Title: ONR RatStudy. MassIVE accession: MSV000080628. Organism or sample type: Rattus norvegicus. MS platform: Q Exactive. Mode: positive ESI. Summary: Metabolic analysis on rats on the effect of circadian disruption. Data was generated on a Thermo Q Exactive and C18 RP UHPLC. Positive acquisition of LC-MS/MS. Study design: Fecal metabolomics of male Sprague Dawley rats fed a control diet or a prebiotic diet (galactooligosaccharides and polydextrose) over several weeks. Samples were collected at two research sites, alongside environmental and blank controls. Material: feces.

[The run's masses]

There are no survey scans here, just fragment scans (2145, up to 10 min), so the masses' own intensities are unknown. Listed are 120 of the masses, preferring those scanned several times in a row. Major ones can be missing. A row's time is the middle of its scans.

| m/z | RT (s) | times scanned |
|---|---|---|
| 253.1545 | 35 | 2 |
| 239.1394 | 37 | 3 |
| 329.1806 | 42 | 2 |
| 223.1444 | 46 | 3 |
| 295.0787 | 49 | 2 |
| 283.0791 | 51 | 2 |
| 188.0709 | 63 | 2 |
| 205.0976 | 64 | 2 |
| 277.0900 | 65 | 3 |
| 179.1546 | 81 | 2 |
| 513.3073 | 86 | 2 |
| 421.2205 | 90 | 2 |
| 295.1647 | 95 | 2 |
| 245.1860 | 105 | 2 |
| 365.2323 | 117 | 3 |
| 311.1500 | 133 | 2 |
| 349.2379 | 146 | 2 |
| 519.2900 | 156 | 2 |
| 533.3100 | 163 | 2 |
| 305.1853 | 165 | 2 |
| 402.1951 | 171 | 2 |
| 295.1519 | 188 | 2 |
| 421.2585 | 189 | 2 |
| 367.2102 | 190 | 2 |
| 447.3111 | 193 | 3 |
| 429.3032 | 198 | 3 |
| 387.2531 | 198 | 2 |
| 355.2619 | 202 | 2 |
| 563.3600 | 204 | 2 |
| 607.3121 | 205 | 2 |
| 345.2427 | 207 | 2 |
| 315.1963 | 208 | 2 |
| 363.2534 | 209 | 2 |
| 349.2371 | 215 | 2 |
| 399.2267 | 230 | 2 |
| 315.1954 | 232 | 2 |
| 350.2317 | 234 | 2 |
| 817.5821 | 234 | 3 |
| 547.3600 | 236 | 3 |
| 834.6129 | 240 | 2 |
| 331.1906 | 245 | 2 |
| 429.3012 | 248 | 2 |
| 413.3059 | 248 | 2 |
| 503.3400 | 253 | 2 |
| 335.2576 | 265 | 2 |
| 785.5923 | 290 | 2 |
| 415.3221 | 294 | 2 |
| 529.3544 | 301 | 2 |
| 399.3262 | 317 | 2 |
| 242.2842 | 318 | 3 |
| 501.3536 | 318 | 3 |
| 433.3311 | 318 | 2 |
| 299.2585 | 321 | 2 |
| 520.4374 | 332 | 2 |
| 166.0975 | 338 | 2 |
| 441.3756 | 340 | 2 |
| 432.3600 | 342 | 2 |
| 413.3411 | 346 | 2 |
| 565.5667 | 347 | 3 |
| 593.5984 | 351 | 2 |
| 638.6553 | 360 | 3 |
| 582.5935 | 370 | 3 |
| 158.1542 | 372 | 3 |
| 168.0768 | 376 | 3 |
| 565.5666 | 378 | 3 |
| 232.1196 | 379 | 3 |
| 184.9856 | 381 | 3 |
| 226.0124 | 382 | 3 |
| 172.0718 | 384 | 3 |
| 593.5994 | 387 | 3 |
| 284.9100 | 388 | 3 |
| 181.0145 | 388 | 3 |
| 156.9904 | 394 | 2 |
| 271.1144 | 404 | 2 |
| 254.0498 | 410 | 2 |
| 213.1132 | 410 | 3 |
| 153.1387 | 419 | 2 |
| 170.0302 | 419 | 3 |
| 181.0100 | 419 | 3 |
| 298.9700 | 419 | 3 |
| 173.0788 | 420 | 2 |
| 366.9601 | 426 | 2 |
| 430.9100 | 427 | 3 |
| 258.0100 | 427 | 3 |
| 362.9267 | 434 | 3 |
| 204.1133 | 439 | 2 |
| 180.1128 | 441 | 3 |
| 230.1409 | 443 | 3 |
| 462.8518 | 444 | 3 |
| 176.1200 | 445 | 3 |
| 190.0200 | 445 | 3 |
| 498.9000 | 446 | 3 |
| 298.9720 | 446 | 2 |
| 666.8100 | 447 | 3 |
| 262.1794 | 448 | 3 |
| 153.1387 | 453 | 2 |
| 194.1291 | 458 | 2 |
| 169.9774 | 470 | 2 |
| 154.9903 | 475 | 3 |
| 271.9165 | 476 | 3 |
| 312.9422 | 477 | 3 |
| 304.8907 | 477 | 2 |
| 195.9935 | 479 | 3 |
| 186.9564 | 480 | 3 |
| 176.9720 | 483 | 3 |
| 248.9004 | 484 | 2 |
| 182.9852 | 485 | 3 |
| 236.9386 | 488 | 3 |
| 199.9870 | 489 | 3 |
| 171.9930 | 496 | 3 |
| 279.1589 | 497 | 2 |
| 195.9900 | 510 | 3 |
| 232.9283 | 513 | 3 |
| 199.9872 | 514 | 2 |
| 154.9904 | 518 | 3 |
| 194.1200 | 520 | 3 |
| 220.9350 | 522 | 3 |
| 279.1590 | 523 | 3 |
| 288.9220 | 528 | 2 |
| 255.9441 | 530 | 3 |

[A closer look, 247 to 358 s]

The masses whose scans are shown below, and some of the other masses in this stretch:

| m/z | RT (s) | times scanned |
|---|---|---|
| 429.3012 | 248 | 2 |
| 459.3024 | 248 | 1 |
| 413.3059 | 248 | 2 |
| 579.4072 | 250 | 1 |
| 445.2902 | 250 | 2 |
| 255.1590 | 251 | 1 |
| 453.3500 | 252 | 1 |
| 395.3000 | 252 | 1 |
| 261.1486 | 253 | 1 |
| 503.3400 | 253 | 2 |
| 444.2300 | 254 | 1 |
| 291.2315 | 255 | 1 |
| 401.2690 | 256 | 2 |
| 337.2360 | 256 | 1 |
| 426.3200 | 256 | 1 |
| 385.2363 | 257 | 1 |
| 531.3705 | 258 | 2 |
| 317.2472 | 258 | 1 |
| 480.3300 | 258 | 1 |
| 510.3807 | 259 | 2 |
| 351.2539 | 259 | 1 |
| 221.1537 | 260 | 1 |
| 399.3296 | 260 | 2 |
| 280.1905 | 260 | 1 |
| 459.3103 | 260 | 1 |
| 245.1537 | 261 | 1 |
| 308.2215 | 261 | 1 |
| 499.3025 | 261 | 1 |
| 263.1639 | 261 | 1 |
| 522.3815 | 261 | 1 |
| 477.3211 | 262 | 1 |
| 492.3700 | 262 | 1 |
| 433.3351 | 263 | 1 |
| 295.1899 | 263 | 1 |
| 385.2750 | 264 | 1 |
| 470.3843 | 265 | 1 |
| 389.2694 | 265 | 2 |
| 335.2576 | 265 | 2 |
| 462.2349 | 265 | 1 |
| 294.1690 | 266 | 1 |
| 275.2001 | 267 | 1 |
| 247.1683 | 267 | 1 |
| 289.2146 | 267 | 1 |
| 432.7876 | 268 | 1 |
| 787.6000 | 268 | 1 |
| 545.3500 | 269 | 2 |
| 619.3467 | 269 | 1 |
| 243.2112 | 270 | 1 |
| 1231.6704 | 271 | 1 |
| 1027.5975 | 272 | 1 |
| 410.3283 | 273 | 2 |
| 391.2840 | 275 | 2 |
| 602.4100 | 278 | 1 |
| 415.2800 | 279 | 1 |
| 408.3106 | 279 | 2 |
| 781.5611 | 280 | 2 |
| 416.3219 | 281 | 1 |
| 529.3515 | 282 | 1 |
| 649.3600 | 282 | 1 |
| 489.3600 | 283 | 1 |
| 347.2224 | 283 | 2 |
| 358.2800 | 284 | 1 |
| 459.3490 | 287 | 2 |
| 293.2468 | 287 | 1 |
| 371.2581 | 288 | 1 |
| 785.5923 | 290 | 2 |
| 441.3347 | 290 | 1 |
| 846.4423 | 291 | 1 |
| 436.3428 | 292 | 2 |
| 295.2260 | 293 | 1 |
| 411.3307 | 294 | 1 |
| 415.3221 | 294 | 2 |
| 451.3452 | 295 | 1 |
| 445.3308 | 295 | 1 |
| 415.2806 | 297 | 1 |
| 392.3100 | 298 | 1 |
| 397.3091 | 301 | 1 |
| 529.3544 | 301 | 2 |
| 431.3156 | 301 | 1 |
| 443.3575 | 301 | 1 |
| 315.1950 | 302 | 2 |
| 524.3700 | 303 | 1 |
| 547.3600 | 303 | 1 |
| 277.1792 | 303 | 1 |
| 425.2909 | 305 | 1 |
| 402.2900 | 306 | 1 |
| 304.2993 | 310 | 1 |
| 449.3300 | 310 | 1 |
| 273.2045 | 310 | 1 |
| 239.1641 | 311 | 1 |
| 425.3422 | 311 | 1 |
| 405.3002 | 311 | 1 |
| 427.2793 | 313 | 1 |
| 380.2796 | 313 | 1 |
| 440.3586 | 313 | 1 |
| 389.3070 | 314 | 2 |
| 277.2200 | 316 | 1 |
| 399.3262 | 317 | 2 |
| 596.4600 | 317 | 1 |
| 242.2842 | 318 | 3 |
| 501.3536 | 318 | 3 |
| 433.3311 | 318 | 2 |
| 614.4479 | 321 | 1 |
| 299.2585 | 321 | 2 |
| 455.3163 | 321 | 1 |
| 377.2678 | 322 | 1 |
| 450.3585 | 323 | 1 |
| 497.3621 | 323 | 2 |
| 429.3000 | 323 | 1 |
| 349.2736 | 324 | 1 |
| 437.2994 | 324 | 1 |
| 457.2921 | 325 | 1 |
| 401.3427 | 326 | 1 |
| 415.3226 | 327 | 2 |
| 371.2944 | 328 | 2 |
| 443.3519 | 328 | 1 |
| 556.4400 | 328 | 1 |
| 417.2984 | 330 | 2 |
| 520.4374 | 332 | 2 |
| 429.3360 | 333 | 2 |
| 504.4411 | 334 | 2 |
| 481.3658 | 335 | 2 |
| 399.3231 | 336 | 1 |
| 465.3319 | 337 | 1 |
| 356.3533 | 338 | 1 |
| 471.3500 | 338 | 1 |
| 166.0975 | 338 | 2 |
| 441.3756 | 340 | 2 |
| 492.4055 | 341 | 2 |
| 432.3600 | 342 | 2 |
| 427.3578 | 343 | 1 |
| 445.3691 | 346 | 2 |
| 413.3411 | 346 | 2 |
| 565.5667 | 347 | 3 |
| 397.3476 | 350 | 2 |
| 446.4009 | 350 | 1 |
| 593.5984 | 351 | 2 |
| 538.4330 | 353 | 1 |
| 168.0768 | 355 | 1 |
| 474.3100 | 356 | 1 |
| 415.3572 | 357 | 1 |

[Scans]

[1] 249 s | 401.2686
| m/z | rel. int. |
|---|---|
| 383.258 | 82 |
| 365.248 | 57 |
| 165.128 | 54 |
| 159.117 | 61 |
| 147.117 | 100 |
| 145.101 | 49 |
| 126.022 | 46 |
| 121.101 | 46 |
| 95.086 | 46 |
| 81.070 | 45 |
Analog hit: Muricholic acid | CC(CCC(=O)O)C1CCC2C3C(O)C(O)C4CC(O)CCC4(C)C3CCC12C | [M+H-2H2O]+ | delta +27.9949 | +CO. That gives C25H37O4+. Treat the relationship as a lead only.
Peak assignments:
81.070 C6H9+
95.086 C7H11+
145.101 C11H13+
147.117 C11H15+
159.117 C12H15+
365.248 C25H33O2+
383.258 C25H35O3+

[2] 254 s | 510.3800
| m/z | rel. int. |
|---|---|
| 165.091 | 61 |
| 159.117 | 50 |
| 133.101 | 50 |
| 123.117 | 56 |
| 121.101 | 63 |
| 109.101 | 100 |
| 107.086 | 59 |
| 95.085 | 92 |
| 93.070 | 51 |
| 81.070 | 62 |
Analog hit: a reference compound | CCC1C(O)C2C(CC(O)C3(C)C(C(C)CC(C)C(=O)O)CCC23)C2(C)CCC(O)CC12 | [M+NH4]+ | delta +42.0106 | +C2H2O. Formula C29H48O6, [M+NH4]+. The formula is firmer than the structure.
Peak assignments:
81.070 C6H9+
93.070 C7H9+
95.085 C7H11+
107.086 C8H11+
109.101 C8H13+
123.117 C9H15+
133.101 C10H13+
159.117 C12H15+

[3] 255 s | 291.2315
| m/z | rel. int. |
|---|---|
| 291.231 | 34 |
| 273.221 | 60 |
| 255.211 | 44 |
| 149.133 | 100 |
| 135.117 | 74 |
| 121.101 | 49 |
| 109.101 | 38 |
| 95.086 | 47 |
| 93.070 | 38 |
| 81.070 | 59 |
Composition C19H31O2+; not identified further.
Peak assignments:
81.070 C6H9+
93.070 C7H9+
95.086 C7H11+
109.101 C8H13+
135.117 C10H15+
149.133 C11H17+
255.211 C19H27+
273.221 C19H29O+
291.231 C19H31O2+ (precursor)

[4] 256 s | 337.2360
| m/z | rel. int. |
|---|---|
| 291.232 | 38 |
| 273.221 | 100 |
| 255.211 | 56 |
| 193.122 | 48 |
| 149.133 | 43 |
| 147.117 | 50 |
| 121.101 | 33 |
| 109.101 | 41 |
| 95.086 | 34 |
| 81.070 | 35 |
Ion C20H33O4+, likely [M+H]+ of C20H32O4; structure open.
Peak assignments:
81.070 C6H9+
95.086 C7H11+
109.101 C8H13+
147.117 C11H15+
149.133 C11H17+
193.122 C12H17O2+
255.211 C19H27+
273.221 C19H29O+
291.232 C19H31O2+

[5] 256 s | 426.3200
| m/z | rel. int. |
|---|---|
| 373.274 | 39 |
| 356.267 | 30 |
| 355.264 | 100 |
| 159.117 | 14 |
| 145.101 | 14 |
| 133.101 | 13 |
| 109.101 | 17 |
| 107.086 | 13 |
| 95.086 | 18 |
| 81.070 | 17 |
Level 3: C24H40O5 | [M+NH4]+ | cholic acid or isomer | CC(CCC(=O)O)C1CCC2C3C(O)CC4CC(O)CCC4(C)C3CC(O)C12C.
Peak assignments:
81.070 C6H9+
95.086 C7H11+
107.086 C8H11+
109.101 C8H13+
133.101 C10H13+
145.101 C11H13+
159.117 C12H15+
355.264 C24H35O2+
373.274 C24H37O3+

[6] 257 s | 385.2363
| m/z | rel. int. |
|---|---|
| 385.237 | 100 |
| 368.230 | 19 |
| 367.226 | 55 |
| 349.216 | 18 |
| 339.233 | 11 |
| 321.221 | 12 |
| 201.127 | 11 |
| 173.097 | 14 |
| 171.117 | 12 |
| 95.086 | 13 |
Composition C24H33O4+; not identified further. Likely class: Steroids and steroid derivatives.
Peak assignments:
95.086 C7H11+
171.117 C13H15+
173.097 C12H13O+
201.127 C14H17O+
321.221 C23H29O+
339.233 C23H31O2+
349.216 C24H29O2+
367.226 C24H31O3+
385.237 C24H33O4+ (precursor)

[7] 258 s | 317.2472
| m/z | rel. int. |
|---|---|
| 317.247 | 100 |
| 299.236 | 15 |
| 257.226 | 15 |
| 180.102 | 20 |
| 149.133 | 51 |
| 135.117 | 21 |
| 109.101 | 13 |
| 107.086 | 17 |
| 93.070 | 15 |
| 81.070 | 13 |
Composition C21H33O2+; not identified further.
Peak assignments:
81.070 C6H9+
93.070 C7H9+
107.086 C8H11+
109.101 C8H13+
135.117 C10H15+
149.133 C11H17+
257.226 C19H29+
299.236 C21H31O+
317.247 C21H33O2+ (precursor)

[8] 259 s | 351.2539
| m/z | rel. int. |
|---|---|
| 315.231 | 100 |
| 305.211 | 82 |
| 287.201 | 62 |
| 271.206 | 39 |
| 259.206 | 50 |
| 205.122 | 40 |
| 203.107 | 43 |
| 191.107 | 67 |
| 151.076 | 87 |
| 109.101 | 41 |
Composition C21H35O4+; not identified further.
Peak assignments:
109.101 C8H13+
151.076 C9H11O2+
191.107 C12H15O2+
205.122 C13H17O2+
259.206 C18H27O+
271.206 C19H27O+
287.201 C19H27O2+
305.211 C19H29O3+
315.231 C21H31O2+

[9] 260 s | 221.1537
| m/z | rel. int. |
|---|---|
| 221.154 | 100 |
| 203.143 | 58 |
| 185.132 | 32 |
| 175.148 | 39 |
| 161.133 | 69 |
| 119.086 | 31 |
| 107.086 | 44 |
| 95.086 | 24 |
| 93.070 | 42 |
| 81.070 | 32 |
Composition C14H21O2+; not identified further.
Peak assignments:
81.070 C6H9+
93.070 C7H9+
95.086 C7H11+
107.086 C8H11+
119.086 C9H11+
161.133 C12H17+
175.148 C13H19+
185.132 C14H17+
203.143 C14H19O+
221.154 C14H21O2+ (precursor)

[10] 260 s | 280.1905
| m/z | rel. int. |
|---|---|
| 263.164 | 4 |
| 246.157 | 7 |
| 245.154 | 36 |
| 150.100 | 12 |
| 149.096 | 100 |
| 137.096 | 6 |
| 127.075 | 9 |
Composition C16H26NO3+; not identified further.
Peak assignments:
127.075 C7H11O2+
137.096 C9H13O+
149.096 C10H13O+
245.154 C16H21O2+
263.164 C16H23O3+

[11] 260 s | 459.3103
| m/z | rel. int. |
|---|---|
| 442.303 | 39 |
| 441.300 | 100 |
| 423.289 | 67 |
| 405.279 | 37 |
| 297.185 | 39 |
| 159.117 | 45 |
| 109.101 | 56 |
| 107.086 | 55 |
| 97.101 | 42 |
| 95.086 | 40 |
Composition C28H43O5+; not identified further.
Peak assignments:
95.086 C7H11+
97.101 C7H13+
107.086 C8H11+
109.101 C8H13+
159.117 C12H15+
297.185 C20H25O2+
405.279 C28H37O2+
423.289 C28H39O3+
441.300 C28H41O4+

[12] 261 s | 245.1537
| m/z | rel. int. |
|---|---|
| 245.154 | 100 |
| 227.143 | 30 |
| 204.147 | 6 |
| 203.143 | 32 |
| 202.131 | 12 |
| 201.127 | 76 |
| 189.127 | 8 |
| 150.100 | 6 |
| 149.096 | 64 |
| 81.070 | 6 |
Composition C16H21O2+; not identified further. Likely class: Benzopyrans.
Peak assignments:
81.070 C6H9+
149.096 C10H13O+
189.127 C13H17O+
201.127 C14H17O+
203.143 C14H19O+
227.143 C16H19O+
245.154 C16H21O2+ (precursor)

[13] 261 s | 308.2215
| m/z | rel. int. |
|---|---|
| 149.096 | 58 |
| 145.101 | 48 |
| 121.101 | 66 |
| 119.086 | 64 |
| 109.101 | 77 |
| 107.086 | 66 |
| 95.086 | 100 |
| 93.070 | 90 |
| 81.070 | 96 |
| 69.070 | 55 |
Ion formula probably C18H30NO3+.
Peak assignments:
69.070 C5H9+
81.070 C6H9+
93.070 C7H9+
95.086 C7H11+
107.086 C8H11+
109.101 C8H13+
119.086 C9H11+
145.101 C11H13+
149.096 C10H13O+

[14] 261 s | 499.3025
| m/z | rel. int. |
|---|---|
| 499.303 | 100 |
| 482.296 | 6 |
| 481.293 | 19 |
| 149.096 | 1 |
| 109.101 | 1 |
Ion C28H44NaO6+, likely [M+Na]+ of C28H44O6; structure open.
Peak assignments:
109.101 C8H13+
149.096 C10H13O+
481.293 C28H42NaO5+
499.303 C28H44NaO6+ (precursor)

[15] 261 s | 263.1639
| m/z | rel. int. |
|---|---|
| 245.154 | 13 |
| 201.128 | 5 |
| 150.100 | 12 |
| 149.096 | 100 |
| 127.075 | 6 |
Composition C16H23O3+; not identified further.
Peak assignments:
127.075 C7H11O2+
149.096 C10H13O+
201.128 C14H17O+
245.154 C16H21O2+

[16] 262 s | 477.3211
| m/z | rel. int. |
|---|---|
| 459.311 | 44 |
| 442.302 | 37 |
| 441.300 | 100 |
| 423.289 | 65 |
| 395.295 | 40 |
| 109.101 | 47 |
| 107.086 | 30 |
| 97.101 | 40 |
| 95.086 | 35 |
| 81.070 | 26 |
Elutes with scan 14, and together they fit one molecule, C28H44O6, as [M+Na]+ there and [M+H]+ here. That would make the ion C28H45O6+.
Peak assignments:
81.070 C6H9+
95.086 C7H11+
97.101 C7H13+
107.086 C8H11+
109.101 C8H13+
395.295 C27H39O2+
423.289 C28H39O3+
441.300 C28H41O4+
459.311 C28H43O5+

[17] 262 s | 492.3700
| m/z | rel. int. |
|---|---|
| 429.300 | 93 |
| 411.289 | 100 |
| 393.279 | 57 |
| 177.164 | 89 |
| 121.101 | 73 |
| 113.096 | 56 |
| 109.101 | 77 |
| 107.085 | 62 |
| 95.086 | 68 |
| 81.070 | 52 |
Ion formula probably C29H50NO5+.
Peak assignments:
81.070 C6H9+
95.086 C7H11+
107.085 C8H11+
109.101 C8H13+
113.096 C7H13O+
177.164 C13H21+
393.279 C27H37O2+
411.289 C27H39O3+
429.300 C27H41O4+

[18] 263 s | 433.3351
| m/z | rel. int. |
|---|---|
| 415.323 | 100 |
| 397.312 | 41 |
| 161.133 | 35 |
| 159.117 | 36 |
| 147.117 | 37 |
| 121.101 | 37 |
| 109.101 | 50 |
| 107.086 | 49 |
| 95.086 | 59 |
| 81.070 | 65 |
Composition C27H45O4+; not identified further. Likely class: Steroids and steroid derivatives.
Peak assignments:
81.070 C6H9+
95.086 C7H11+
107.086 C8H11+
109.101 C8H13+
147.117 C11H15+
159.117 C12H15+
161.133 C12H17+
397.312 C27H41O2+
415.323 C27H43O3+

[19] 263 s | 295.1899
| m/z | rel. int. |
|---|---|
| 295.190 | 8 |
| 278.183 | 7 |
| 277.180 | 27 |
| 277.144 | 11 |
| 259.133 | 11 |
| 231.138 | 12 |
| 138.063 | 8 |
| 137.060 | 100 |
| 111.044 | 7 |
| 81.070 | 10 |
Composition C17H27O4+; not identified further.
Peak assignments:
81.070 C6H9+
111.044 C6H7O2+
137.060 C8H9O2+
231.138 C15H19O2+
277.180 C17H25O3+
295.190 C17H27O4+ (precursor)

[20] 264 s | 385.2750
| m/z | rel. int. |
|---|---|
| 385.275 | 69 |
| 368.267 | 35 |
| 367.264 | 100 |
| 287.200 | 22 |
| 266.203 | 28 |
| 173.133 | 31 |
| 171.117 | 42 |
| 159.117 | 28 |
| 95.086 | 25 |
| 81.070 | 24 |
Composition C25H37O3+; not identified further. Likely class: Steroids and steroid derivatives.
Peak assignments:
81.070 C6H9+
95.086 C7H11+
159.117 C12H15+
171.117 C13H15+
173.133 C13H17+
266.203 C20H26+•
287.200 C19H27O2+
367.264 C25H35O2+
385.275 C25H37O3+ (precursor)

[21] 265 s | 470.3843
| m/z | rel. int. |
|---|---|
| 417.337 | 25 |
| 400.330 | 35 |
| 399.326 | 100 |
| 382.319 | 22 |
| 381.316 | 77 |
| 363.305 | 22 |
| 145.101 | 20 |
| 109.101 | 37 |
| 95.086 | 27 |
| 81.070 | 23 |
Ion C27H52NO5+, likely [M+NH4]+ of C27H48O5; structure open. Likely class: Steroids and steroid derivatives.
Peak assignments:
81.070 C6H9+
95.086 C7H11+
109.101 C8H13+
145.101 C11H13+
381.316 C27H41O+
399.326 C27H43O2+
417.337 C27H45O3+
Structure candidates for C27H48O5 [M+NH4]+, most likely first:
5beta-Bufol, CC(CCCC(C)(O)CO)C1CCC2C3C(O)CC4CC(O)CCC4(C)C3CC(O)C12C (0.14)
5b-Cholestane-3a,7a,12a,24,25-pentol, CC(CCC(O)C(C)(C)O)C1CCC2C3C(O)CC4CC(O)CCC4(C)C3CC(O)C12C (0.08)
5b-Cholestane-3a,7a,12a,23R,25-pentol, CC(CC(O)CC(C)(C)O)C1CCC2C3C(O)CC4CC(O)CCC4(C)C3CC(O)C12C (0.05)
5beta-cholestane-3alpha,7alpha,12alpha,24,26-pentol, CC(CO)C(O)CCC(C)C1CCC2C3C(O)CC4CC(O)CCC4(C)C3CC(O)C12C (0.04)
other (0.69)

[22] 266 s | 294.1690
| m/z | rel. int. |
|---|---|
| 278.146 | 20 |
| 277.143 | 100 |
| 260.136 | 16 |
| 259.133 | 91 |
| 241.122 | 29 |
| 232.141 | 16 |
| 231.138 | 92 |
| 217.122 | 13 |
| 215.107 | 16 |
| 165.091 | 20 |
Ion C16H24NO4+, likely [M+NH4]+ of C16H20O4; structure open.
Peak assignments:
165.091 C10H13O2+
215.107 C14H15O2+
217.122 C14H17O2+
231.138 C15H19O2+
241.122 C16H17O2+
259.133 C16H19O3+
277.143 C16H21O4+
Structure candidates for C16H20O4 [M+NH4]+, most likely first:
CC1=C(C)C(=O)C(CCC2(C)CCC(=O)O2)=C(C)C1=O (0.24)
CC(=CCC1=C(C)C(=O)C(C)=C(C)C1=O)CCC(=O)O (0.16)
other (0.60)

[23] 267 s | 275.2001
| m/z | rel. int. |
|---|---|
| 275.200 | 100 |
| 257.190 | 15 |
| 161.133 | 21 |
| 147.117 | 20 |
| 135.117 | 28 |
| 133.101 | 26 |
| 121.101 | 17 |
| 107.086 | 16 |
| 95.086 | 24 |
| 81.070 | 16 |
Composition C18H27O2+; not identified further.
Peak assignments:
81.070 C6H9+
95.086 C7H11+
107.086 C8H11+
133.101 C10H13+
135.117 C10H15+
147.117 C11H15+
161.133 C12H17+
257.190 C18H25O+
275.200 C18H27O2+ (precursor)

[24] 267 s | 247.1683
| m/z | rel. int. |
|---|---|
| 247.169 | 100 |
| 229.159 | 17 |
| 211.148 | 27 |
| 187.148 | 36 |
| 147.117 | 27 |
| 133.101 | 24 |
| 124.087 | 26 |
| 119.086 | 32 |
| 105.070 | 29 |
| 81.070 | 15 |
Composition C16H23O2+; not identified further.
Peak assignments:
81.070 C6H9+
105.070 C8H9+
119.086 C9H11+
133.101 C10H13+
147.117 C11H15+
187.148 C14H19+
211.148 C16H19+
229.159 C16H21O+
247.169 C16H23O2+ (precursor)

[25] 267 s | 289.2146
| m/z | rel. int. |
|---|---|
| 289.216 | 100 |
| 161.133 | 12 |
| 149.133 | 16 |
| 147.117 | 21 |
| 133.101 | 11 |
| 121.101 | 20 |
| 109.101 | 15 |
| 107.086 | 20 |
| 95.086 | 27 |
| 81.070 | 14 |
Composition C19H29O2+; not identified further.
Peak assignments:
81.070 C6H9+
95.086 C7H11+
107.086 C8H11+
109.101 C8H13+
133.101 C10H13+
147.117 C11H15+
149.133 C11H17+
161.133 C12H17+
289.216 C19H29O2+ (precursor)

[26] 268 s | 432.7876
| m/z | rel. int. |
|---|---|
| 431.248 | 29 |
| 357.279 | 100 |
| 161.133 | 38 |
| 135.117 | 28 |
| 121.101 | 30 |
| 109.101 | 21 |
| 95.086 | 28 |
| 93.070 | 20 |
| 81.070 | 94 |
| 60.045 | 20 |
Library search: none. No confident formula. By mass alone: 161.133 C12H17+, 135.117 C10H15+, 109.101 C8H13+, 95.086 C7H11+, 93.070 C7H9+, 81.070 C6H9+, 60.045 C2H6NO+.

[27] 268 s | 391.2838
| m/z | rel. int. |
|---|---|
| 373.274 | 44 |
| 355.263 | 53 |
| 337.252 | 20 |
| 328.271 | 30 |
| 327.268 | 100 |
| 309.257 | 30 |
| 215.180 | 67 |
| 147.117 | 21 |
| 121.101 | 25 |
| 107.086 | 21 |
[M+H]+ of 12-Ketolithocholic acid (C24H38O4); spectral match. CC(CCC(=O)O)C1CCC2C3CCC4CC(O)CCC4(C)C3CC(=O)C12C. Belongs to Lipids and lipid-like molecules > Steroids and steroid derivatives.
Peak assignments:
107.086 C8H11+
147.117 C11H15+
215.180 C16H23+
309.257 C23H33+
327.268 C23H35O+
337.252 C24H33O+
355.263 C24H35O2+
373.274 C24H37O3+

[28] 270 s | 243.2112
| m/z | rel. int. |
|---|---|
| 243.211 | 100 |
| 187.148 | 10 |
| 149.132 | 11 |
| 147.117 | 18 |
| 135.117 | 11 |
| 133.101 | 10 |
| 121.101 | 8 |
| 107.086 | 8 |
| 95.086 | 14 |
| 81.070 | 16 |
Composition C18H27+; not identified further.
Peak assignments:
81.070 C6H9+
95.086 C7H11+
107.086 C8H11+
133.101 C10H13+
135.117 C10H15+
147.117 C11H15+
149.132 C11H17+
187.148 C14H19+
243.211 C18H27+ (precursor)

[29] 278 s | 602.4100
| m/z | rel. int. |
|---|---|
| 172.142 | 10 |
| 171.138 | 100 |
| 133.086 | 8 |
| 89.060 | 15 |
Tentatively CCCCCCCC(=O)OCCOCCOCCOCCOCCOCCOCCOCCOCCOCCO (C28H56O12, [M+NH4]+).
Peak assignments:
89.060 C4H9O2+
133.086 C6H13O3+
171.138 C10H19O2+
Structure candidates for C28H56O12 [M+NH4]+, most likely first:
CCCCCCCC(=O)OCCOCCOCCOCCOCCOCCOCCOCCOCCOCCO (0.58)
CCCCC(CC)C(=O)OCCOCCOCCOCCOCCOCCOCCOCCOCCOCCO (0.19)
other (0.23)

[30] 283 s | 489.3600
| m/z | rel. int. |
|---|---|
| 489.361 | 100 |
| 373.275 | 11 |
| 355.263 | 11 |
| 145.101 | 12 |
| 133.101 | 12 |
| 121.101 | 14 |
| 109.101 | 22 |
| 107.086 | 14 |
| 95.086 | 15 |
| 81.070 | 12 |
Composition C30H49O5+; not identified further.
Peak assignments:
81.070 C6H9+
95.086 C7H11+
107.086 C8H11+
109.101 C8H13+
133.101 C10H13+
145.101 C11H13+
355.263 C24H35O2+
373.275 C24H37O3+
489.361 C30H49O5+ (precursor)

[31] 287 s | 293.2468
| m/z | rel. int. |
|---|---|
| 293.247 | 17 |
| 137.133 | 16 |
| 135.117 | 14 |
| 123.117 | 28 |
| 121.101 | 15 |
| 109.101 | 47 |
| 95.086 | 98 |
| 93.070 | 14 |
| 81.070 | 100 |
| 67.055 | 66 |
Composition C19H33O2+; not identified further. Likely class: Fatty Acyls.
Peak assignments:
67.055 C5H7+
81.070 C6H9+
93.070 C7H9+
95.086 C7H11+
109.101 C8H13+
123.117 C9H15+
135.117 C10H15+
137.133 C10H17+
293.247 C19H33O2+ (precursor)

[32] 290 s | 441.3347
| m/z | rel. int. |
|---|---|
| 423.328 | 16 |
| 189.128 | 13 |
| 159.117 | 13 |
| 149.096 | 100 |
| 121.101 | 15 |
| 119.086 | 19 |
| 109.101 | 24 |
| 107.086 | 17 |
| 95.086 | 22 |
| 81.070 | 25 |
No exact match. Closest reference: Trametenolic acid, CC(C)=CCCC(C(=O)O)C1CCC2(C)C3=C(CCC12C)C1(C)CCC(O)C(C)(C)C1CC3 ([M+H-H2O]+ 439.3571), shifted by +1.9793 (+O -CH2). That gives C29H45O3+. Treat the relationship as a lead only.
Peak assignments:
81.070 C6H9+
95.086 C7H11+
107.086 C8H11+
109.101 C8H13+
119.086 C9H11+
149.096 C10H13O+
159.117 C12H15+
189.128 C13H17O+

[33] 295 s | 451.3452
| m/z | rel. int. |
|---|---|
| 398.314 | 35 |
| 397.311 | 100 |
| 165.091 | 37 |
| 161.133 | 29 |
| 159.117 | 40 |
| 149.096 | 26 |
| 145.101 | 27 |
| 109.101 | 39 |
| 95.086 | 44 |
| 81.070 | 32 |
Composition C27H47O5+; not identified further. Likely class: Steroids and steroid derivatives.
Peak assignments:
81.070 C6H9+
95.086 C7H11+
109.101 C8H13+
145.101 C11H13+
149.096 C10H13O+
159.117 C12H15+
161.133 C12H17+
165.091 C10H13O2+
397.311 C27H41O2+

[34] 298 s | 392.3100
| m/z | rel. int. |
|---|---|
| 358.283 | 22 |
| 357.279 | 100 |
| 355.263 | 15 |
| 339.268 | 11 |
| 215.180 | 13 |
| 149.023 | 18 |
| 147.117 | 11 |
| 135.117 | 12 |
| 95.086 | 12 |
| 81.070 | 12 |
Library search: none. No confident formula. By mass alone: 147.117 C11H15+, 135.117 C10H15+, 95.086 C7H11+, 81.070 C6H9+.

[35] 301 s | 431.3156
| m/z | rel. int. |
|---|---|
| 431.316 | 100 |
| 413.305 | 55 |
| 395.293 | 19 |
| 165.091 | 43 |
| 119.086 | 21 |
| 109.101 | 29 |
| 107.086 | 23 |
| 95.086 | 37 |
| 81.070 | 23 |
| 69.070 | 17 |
Composition C27H43O4+; not identified further.
Peak assignments:
69.070 C5H9+
81.070 C6H9+
95.086 C7H11+
107.086 C8H11+
109.101 C8H13+
119.086 C9H11+
165.091 C10H13O2+
395.293 C27H39O2+
413.305 C27H41O3+
431.316 C27H43O4+ (precursor)

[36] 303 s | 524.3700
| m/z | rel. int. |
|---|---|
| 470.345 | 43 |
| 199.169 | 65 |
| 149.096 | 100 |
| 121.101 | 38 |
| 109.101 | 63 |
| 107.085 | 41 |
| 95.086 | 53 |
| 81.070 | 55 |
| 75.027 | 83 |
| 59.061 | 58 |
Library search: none. No confident formula. By mass alone: 109.101 C8H13+, 107.085 C8H11+, 95.086 C7H11+, 81.070 C6H9+, 59.061 C2H7N2+.

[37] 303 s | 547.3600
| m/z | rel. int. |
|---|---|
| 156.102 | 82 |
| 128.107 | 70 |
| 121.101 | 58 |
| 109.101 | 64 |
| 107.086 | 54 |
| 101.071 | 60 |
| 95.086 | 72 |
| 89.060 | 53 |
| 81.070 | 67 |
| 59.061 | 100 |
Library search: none. Tentative formulas, best first: C27H51N2O9+ 0.28. By mass alone: 156.102 C8H14NO2+, 109.101 C8H13+, 107.086 C8H11+, 101.071 C4H9N2O+, 95.086 C7H11+, 89.060 C4H9O2+, 81.070 C6H9+, 59.061 C2H7N2+. Possible markers: 89.060 (polyethylene glycol unit).

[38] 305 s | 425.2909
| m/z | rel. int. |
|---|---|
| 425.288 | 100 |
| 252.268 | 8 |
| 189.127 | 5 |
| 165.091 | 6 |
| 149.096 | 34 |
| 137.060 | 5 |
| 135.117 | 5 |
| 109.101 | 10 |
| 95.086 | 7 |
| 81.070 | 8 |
Ion formula probably C24H41O6+.
Peak assignments:
81.070 C6H9+
95.086 C7H11+
109.101 C8H13+
135.117 C10H15+
137.060 C8H9O2+
149.096 C10H13O+
165.091 C10H13O2+
189.127 C13H17O+
425.288 C24H41O6+ (precursor)

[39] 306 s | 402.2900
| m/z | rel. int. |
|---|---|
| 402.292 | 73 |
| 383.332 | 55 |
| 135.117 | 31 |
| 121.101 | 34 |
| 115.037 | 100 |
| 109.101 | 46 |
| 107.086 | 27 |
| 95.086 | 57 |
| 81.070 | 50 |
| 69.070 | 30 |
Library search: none. No confident formula. By mass alone: 135.117 C10H15+, 109.101 C8H13+, 107.086 C8H11+, 95.086 C7H11+, 81.070 C6H9+, 69.070 C5H9+.

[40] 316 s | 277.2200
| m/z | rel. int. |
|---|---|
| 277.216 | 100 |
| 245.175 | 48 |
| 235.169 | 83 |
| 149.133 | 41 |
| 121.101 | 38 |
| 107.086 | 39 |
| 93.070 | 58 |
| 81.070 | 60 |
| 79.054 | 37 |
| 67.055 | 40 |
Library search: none. No confident formula. By mass alone: 67.055 C5H7+.

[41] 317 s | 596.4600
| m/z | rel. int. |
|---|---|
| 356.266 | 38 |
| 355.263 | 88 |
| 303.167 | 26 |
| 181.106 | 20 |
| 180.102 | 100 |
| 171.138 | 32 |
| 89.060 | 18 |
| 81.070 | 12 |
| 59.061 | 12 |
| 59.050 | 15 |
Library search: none. No confident formula. By mass alone: 89.060 C4H9O2+, 81.070 C6H9+, 59.061 C2H7N2+, 59.050 C3H7O+. Possible markers: 89.060 (polyethylene glycol unit).

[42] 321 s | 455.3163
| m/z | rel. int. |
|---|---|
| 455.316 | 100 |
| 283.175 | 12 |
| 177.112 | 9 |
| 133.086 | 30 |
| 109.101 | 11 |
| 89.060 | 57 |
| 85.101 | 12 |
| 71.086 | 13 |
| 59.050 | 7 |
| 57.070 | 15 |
Ion formula probably C27H44NaO4+. Another ion of the same compound would help confirm this.
Peak assignments:
57.070 C4H9+
59.050 C3H7O+
71.086 C5H11+
85.101 C6H13+
109.101 C8H13+
455.316 C27H44NaO4+ (precursor)

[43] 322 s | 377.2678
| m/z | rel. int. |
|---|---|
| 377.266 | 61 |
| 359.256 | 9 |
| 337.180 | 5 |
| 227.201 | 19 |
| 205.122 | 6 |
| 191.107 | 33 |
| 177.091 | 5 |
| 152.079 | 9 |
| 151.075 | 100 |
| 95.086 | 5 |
Tentatively 9'-Carboxy-gamma-chromanol, Cc1c(O)cc2c(c1C)OC(C)(CCCC(C)CCCC(C)C(=O)O)CC2 (C23H36O4, [M+H]+). Likely class: Benzopyrans.
Peak assignments:
95.086 C7H11+
151.075 C9H11O2+
177.091 C11H13O2+
191.107 C12H15O2+
205.122 C13H17O2+
227.201 C14H27O2+
359.256 C23H35O3+
377.266 C23H37O4+ (precursor)
Structure candidates for C23H36O4 [M+H]+, most likely first:
9'-Carboxy-gamma-chromanol, Cc1c(O)cc2c(c1C)OC(C)(CCCC(C)CCCC(C)C(=O)O)CC2 (0.67)
other (0.33)

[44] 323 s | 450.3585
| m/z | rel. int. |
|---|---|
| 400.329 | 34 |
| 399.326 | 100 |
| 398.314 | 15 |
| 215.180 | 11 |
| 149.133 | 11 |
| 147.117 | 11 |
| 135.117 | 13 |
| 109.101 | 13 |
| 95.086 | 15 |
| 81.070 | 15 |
Ion formula probably C27H48NO4+.

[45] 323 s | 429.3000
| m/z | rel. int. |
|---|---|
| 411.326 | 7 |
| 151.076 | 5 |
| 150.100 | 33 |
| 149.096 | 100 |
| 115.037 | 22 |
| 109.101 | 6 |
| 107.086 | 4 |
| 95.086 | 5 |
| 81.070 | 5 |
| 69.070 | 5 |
Ion formula probably C25H42NaO4+.
Peak assignments:
69.070 C5H9+
81.070 C6H9+
95.086 C7H11+
107.086 C8H11+
109.101 C8H13+
115.037 C3H8NaO3+
149.096 C10H13O+
151.076 C9H11O2+

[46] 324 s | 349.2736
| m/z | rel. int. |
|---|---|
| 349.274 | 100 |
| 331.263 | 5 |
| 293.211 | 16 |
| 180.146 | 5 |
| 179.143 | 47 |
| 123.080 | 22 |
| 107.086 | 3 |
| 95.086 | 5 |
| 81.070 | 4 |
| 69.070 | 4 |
[M+H]+ of C22H36O3; a weak lead is 12,15-Epoxy-13,14-dimethyleicosa-10,12,14-trienoic acid, CCCCCc1oc(C=CCCCCCCCCC(=O)O)c(C)c1C or something close to it.
Peak assignments:
69.070 C5H9+
81.070 C6H9+
95.086 C7H11+
107.086 C8H11+
123.080 C8H11O+
179.143 C12H19O+
293.211 C18H29O3+
331.263 C22H35O2+
349.274 C22H37O3+ (precursor)

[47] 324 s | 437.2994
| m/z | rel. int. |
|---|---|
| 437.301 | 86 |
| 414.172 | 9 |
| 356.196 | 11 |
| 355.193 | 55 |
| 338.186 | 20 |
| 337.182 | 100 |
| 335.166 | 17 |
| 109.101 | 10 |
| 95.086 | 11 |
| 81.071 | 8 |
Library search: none. No confident formula. By mass alone: 109.101 C8H13+, 95.086 C7H11+.

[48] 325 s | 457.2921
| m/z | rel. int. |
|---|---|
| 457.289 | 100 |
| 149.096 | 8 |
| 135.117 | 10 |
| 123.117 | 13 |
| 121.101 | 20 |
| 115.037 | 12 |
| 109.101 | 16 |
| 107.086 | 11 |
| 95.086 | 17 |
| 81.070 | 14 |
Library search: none. Tentative formulas, best first: C23H41N2O7+ 0.12. By mass alone: 135.117 C10H15+, 123.117 C9H15+, 109.101 C8H13+, 107.086 C8H11+, 95.086 C7H11+, 81.070 C6H9+.

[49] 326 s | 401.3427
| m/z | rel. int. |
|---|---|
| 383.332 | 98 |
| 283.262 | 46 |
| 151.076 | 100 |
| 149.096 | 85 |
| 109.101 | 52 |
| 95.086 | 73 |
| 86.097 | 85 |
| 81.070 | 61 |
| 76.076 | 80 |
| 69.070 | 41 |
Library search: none. No confident formula. Losses from the precursor: H2O to 383.332. By mass alone: 109.101 C8H13+, 95.086 C7H11+, 86.097 C5H12N+, 81.070 C6H9+, 76.076 C3H10NO+, 69.070 C5H9+. Possible markers: 86.097 (leucine or isoleucine immonium).

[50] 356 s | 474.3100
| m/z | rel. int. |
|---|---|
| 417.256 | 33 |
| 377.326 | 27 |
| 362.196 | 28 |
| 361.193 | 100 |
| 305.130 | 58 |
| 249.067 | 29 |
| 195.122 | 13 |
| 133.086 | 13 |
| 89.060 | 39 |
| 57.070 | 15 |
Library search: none. No confident formula. By mass alone: 89.060 C4H9O2+, 57.070 C4H9+. Possible markers: 89.060 (polyethylene glycol unit).

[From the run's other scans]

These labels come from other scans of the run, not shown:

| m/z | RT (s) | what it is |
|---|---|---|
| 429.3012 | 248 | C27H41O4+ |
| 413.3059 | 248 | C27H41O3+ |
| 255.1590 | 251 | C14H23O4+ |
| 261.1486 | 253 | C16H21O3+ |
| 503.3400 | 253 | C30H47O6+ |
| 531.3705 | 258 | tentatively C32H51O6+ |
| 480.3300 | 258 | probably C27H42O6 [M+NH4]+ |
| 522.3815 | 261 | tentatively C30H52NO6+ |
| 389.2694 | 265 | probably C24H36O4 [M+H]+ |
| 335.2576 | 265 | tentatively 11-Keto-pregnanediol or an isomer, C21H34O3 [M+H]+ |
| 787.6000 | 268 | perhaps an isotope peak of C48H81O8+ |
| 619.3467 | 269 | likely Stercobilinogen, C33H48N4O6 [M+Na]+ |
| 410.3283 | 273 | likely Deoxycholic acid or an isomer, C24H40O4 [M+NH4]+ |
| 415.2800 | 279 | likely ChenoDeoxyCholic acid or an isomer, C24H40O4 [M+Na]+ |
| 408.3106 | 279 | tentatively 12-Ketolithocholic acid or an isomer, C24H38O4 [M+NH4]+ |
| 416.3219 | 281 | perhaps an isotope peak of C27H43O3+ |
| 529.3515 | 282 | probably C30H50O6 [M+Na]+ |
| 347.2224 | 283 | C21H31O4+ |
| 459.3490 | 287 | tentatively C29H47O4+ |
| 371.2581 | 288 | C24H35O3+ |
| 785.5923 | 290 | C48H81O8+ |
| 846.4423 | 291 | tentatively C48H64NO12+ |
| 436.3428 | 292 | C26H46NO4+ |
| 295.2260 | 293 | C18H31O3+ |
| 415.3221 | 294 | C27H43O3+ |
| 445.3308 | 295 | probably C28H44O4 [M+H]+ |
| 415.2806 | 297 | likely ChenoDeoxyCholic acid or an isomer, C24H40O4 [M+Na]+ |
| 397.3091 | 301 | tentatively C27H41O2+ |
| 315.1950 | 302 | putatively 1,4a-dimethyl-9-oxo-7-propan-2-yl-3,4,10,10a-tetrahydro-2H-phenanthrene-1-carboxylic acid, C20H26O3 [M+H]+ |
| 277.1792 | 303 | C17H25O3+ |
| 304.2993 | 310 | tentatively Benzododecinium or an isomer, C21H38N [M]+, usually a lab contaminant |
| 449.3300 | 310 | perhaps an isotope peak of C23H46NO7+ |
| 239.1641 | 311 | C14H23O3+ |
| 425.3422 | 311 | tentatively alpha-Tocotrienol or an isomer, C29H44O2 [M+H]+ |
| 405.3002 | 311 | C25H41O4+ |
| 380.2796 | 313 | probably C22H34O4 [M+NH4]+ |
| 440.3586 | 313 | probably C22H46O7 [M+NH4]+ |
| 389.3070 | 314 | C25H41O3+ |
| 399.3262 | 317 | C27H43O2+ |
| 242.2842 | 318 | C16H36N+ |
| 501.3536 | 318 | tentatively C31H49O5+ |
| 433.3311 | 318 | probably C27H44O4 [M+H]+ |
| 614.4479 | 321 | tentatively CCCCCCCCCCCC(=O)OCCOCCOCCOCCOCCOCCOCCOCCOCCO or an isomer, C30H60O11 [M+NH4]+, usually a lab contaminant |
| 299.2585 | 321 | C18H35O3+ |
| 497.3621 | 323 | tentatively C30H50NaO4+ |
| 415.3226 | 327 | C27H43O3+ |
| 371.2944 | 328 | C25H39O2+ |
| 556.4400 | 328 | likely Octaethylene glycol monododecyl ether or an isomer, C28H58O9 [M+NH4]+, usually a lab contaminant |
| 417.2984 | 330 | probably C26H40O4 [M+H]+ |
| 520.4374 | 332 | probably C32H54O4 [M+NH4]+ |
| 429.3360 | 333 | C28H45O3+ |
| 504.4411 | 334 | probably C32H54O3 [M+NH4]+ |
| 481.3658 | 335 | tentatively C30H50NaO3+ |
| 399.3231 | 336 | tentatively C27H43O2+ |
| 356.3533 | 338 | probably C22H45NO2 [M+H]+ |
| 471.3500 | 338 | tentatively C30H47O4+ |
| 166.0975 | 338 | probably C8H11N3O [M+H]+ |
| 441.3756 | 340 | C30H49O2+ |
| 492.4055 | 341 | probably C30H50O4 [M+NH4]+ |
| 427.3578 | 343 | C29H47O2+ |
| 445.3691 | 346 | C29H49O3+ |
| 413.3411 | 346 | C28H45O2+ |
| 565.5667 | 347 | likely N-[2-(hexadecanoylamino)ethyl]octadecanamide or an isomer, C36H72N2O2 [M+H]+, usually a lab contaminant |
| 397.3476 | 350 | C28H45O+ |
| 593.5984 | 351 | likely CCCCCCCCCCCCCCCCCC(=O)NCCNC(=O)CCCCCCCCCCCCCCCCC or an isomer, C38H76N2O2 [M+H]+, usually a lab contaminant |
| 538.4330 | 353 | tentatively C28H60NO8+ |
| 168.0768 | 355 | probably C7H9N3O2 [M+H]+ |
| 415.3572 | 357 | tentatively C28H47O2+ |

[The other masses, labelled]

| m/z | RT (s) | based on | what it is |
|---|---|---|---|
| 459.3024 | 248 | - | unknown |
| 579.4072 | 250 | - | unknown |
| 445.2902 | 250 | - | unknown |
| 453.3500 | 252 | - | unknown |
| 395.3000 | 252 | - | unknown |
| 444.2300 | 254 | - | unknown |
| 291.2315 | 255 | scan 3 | C19H31O2+ |
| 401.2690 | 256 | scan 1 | C25H37O4+ |
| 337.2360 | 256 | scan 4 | probably C20H32O4 [M+H]+ |
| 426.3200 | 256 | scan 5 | tentatively cholic acid or an isomer, C24H40O5 [M+NH4]+ |
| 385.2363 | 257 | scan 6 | C24H33O4+ |
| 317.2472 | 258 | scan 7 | C21H33O2+ |
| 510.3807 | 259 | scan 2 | probably C29H48O6 [M+NH4]+ |
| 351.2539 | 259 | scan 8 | C21H35O4+ |
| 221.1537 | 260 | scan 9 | C14H21O2+ |
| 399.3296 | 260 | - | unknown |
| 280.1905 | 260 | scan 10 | C16H26NO3+ |
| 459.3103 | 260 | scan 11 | C28H43O5+ |
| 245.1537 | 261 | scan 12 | C16H21O2+ |
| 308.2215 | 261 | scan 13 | tentatively C18H30NO3+ |
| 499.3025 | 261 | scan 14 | probably C28H44O6 [M+Na]+ |
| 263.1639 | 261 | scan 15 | C16H23O3+ |
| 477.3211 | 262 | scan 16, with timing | probably [M+H]+ of the molecule that gives 499.3025 (C28H44O6) |
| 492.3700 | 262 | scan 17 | tentatively C29H50NO5+ |
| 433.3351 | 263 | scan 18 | C27H45O4+ |
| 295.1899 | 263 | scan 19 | C17H27O4+ |
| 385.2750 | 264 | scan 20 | C25H37O3+ |
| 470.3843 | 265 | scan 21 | probably C27H48O5 [M+NH4]+ |
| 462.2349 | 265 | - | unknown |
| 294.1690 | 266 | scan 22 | probably C16H20O4 [M+NH4]+ |
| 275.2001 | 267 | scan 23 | C18H27O2+ |
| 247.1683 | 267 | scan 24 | C16H23O2+ |
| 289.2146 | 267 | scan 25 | C19H29O2+ |
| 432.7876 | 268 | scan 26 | unknown |
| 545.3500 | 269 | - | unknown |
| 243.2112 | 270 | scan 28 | C18H27+ |
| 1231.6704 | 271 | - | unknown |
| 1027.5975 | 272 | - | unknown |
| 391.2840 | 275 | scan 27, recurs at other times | putatively 12-Ketolithocholic acid, C24H38O4 [M+H]+ (perhaps background, or a peak's tail) |
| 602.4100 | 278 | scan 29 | tentatively CCCCCCCC(=O)OCCOCCOCCOCCOCCOCCOCCOCCOCCOCCO, C28H56O12 [M+NH4]+, usually a lab contaminant |
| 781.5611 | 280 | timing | probably [2M+H]+ of the molecule that gives 408.3106 (tentatively 12-Ketolithocholic acid or an isomer) |
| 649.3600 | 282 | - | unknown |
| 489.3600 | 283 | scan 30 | C30H49O5+ |
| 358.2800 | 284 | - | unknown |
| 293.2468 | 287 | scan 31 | C19H33O2+ |
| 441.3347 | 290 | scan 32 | C29H45O3+ |
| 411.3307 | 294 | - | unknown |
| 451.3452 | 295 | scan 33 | C27H47O5+ |
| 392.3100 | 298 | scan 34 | unknown |
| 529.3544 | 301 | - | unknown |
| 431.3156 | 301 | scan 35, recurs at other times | C27H43O4+ (perhaps background, or a peak's tail) |
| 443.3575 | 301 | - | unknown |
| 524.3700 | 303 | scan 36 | unknown |
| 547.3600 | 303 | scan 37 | unknown |
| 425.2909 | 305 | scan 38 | tentatively C24H41O6+ |
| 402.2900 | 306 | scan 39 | unknown |
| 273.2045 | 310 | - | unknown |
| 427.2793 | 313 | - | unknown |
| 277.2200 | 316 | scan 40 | unknown |
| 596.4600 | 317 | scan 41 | unknown |
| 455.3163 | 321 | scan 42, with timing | probably [M+Na]+ of the molecule that gives 433.3311 (C27H44O4) |
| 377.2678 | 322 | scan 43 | tentatively 9'-Carboxy-gamma-chromanol, C23H36O4 [M+H]+ |
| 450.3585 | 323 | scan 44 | tentatively C27H48NO4+ |
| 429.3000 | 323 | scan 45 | tentatively C25H42NaO4+ |
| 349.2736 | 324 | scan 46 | tentatively 12,15-Epoxy-13,14-dimethyleicosa-10,12,14-trienoic acid or an isomer, C22H36O3 [M+H]+ |
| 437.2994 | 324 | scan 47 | unknown |
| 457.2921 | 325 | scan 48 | unknown |
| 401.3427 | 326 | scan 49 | unknown |
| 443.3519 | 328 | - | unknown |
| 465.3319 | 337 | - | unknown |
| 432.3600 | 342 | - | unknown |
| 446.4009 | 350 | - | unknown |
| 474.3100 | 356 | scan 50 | unknown |

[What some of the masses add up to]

- At 261 s, 2 masses probably come from one molecule, C28H44O6: 499.3025 [M+Na]+ and 477.3211 [M+H]+.
- At 279 s, 2 masses probably come from one molecule, tentatively 12-Ketolithocholic acid or an isomer (C24H38O4): 408.3106 [M+NH4]+ and 781.5611 [2M+H]+.
- At 318 s, 2 masses probably come from one molecule, C27H44O4: 433.3311 [M+H]+ and 455.3163 [M+Na]+.